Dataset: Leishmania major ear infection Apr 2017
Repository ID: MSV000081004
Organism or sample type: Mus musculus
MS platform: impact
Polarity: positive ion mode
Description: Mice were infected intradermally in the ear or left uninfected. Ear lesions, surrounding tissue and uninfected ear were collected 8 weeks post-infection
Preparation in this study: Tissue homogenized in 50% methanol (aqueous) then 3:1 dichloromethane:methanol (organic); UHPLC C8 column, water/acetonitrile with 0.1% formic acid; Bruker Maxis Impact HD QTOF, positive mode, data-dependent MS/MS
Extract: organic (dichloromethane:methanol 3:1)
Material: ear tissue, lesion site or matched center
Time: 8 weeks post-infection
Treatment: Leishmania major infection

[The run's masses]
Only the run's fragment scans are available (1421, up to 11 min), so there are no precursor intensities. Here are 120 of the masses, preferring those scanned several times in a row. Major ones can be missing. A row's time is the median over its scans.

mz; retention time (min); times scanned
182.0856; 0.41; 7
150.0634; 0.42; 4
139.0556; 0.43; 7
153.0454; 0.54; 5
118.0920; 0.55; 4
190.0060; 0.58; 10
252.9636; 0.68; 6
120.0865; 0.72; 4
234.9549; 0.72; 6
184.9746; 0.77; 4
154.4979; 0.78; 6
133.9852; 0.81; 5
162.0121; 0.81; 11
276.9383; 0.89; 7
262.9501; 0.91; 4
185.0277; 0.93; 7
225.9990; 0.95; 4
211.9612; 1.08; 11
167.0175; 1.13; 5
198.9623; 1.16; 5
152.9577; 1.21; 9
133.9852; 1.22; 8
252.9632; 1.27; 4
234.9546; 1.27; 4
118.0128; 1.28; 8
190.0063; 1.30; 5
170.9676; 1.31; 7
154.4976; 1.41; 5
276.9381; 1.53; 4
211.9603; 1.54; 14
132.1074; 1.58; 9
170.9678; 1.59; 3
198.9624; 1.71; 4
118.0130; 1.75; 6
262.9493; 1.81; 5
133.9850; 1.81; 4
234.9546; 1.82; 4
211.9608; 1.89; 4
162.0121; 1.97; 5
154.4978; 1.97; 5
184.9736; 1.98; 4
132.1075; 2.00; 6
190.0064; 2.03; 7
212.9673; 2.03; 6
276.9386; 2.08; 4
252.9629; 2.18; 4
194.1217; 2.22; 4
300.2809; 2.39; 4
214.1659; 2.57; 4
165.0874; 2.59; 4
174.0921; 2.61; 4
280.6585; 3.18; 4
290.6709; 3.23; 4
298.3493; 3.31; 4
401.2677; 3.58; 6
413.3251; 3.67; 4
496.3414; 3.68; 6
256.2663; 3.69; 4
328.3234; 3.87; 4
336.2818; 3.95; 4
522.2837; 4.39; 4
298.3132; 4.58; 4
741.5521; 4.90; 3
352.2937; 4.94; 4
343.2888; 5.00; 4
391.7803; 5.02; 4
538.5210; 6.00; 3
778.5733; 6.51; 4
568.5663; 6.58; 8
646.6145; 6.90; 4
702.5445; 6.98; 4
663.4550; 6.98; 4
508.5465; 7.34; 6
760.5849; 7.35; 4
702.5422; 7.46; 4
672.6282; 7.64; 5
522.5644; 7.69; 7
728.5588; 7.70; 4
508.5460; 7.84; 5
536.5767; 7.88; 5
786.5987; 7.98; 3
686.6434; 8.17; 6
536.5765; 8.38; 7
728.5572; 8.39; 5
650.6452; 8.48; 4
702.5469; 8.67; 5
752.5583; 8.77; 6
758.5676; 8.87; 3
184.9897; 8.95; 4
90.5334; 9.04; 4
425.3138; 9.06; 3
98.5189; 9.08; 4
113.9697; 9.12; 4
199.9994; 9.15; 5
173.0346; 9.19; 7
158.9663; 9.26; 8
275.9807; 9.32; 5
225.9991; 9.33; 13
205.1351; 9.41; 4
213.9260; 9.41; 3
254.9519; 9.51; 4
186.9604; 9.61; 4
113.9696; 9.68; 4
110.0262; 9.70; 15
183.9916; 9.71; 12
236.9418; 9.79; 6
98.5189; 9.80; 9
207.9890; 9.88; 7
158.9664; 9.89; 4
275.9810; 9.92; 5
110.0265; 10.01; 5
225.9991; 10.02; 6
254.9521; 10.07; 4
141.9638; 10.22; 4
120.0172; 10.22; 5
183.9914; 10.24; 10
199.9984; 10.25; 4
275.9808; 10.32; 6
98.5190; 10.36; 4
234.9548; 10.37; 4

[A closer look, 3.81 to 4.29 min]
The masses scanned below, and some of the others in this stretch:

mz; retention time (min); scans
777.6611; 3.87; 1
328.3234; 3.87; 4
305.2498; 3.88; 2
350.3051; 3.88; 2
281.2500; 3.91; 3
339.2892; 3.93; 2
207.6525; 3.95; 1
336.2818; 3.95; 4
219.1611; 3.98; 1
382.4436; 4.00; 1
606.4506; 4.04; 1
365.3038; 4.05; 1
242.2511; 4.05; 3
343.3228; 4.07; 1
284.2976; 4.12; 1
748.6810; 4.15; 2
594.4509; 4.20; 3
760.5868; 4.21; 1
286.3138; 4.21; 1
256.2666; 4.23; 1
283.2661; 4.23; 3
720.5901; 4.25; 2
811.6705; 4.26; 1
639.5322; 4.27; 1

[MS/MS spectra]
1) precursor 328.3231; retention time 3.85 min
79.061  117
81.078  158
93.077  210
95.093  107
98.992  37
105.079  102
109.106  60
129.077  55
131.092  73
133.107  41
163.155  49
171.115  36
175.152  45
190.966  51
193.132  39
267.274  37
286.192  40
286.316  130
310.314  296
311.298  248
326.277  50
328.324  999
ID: Mass differences fit NH3 to 311.298, H2O to 310.314, C2H2O to 286.316. Ion formula probably C20H42NO2+.

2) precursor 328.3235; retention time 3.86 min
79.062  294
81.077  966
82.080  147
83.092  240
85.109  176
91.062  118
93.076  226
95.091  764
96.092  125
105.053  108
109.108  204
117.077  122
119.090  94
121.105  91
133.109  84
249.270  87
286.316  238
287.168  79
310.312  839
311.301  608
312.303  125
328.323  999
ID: Mass differences fit C2H2O to 286.316. Ion formula probably C20H42NO2+.

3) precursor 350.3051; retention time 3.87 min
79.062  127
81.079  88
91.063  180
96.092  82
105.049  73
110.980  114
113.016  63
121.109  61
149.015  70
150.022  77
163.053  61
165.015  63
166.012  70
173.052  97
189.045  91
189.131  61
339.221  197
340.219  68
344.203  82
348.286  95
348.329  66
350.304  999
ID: Ion formula probably C22H40NO2+. A better scan would help confirm this.

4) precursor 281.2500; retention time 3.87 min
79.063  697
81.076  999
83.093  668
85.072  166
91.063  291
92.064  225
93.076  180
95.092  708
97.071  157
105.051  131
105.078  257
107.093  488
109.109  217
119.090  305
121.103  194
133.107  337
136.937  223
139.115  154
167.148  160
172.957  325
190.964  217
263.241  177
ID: Mass differences fit H2O to 263.241.

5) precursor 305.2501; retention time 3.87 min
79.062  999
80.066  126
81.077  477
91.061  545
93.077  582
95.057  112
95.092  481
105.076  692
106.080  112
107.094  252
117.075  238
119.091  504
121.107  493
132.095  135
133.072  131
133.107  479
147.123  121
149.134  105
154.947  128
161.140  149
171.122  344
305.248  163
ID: Unassigned.

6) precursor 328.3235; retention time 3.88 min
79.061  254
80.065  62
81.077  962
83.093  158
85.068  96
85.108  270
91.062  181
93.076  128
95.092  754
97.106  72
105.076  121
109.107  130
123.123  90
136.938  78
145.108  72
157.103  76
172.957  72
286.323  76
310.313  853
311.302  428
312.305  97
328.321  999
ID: Mass differences fit H2O to 310.313. Ion formula probably C20H42NO2+.

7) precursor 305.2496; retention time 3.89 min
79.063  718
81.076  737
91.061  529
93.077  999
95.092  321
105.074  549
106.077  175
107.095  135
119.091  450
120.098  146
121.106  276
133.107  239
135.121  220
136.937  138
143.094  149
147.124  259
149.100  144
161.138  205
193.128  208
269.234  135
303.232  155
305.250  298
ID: No annotation.

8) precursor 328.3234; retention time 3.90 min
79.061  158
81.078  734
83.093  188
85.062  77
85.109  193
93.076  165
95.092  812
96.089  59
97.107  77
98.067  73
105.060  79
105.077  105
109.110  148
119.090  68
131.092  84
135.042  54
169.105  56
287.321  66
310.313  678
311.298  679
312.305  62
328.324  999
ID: Mass differences fit NH3 to 311.298, H2O to 310.313. Ion formula probably C20H42NO2+.

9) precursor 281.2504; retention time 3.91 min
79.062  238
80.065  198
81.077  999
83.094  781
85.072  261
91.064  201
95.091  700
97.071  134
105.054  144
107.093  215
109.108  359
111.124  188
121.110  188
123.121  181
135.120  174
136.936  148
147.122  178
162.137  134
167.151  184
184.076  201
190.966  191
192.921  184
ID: No confident match or formula.

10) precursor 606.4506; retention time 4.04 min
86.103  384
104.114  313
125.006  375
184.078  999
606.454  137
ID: Composition C32H65NO7P+; not identified further. A better scan would help confirm this.

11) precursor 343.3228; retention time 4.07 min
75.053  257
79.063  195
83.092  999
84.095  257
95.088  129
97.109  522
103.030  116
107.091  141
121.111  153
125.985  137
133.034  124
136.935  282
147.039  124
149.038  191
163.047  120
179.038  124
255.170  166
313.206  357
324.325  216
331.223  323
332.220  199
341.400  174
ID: No annotation.

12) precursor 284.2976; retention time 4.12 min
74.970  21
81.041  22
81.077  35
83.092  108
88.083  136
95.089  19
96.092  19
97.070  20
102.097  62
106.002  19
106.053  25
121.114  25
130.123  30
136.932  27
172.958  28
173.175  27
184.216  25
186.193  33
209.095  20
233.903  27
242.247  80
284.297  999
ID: No annotation.

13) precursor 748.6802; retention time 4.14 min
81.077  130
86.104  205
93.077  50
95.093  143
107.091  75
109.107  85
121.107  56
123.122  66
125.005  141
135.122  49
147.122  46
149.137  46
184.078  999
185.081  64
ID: Ion formula probably C47H90NO5+.

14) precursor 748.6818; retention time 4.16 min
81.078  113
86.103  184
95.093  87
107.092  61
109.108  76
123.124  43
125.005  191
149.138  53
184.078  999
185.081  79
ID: Ion formula probably C47H90NO5+.

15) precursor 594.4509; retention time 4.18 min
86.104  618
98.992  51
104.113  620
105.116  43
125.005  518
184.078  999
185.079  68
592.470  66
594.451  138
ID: Ion formula probably C31H65NO7P+. A better scan would help confirm this. Much of the strong signal is not assigned to this ion.

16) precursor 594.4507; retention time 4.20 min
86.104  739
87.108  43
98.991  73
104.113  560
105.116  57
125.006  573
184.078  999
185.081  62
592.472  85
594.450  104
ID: Ion formula probably C31H65NO7P+. A better scan would help confirm this. Much of the strong signal is not assigned to this ion.

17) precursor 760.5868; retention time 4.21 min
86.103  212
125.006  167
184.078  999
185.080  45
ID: C42H83NO8P+; most likely C42H82NO8P as [M+H]+. No structure assigned. A better scan would help confirm this.

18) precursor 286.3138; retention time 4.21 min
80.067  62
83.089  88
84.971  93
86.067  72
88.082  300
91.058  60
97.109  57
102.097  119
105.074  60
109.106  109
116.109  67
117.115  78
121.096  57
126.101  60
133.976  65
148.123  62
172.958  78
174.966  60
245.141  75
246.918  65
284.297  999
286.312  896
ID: No confident match or formula.

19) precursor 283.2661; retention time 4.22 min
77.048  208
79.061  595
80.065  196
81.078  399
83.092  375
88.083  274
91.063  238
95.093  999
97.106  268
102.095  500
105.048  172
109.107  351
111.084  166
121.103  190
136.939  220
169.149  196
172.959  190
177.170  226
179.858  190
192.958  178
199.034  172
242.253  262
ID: Unknown.

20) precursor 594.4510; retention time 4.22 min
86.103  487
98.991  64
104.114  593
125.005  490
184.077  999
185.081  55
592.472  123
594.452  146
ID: Ion formula probably C31H65NO7P+. A better scan would help confirm this. Much of the strong signal is not assigned to this ion.

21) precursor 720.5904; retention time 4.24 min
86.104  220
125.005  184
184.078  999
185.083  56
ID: Likely the lipid PC O-32:0 (C40H82NO7P, [M+H]+). A better scan would help confirm this.

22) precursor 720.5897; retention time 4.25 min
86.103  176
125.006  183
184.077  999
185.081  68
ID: Likely the lipid PC O-32:0 (C40H82NO7P, [M+H]+). A better scan would help confirm this.

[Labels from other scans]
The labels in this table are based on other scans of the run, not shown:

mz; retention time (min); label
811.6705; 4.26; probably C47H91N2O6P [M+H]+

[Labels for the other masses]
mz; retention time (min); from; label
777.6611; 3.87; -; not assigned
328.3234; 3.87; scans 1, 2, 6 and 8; tentatively C20H42NO2+
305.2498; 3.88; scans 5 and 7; not assigned
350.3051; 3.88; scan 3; tentatively C22H40NO2+
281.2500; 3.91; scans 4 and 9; not assigned
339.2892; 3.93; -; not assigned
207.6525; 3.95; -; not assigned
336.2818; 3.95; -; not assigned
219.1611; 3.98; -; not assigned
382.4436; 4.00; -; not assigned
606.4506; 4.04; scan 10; probably C32H65NO7P+
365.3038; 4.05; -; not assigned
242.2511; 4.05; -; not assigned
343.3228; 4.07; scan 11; not assigned
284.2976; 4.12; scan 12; not assigned
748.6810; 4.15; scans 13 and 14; tentatively C47H90NO5+
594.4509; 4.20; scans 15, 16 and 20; tentatively C31H65NO7P+ (the spectrum may be mixed)
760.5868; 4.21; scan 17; probably C42H82NO8P [M+H]+
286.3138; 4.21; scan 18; not assigned
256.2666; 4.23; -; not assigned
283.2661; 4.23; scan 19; not assigned
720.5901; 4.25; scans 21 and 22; likely PC O-32:0, C40H82NO7P [M+H]+
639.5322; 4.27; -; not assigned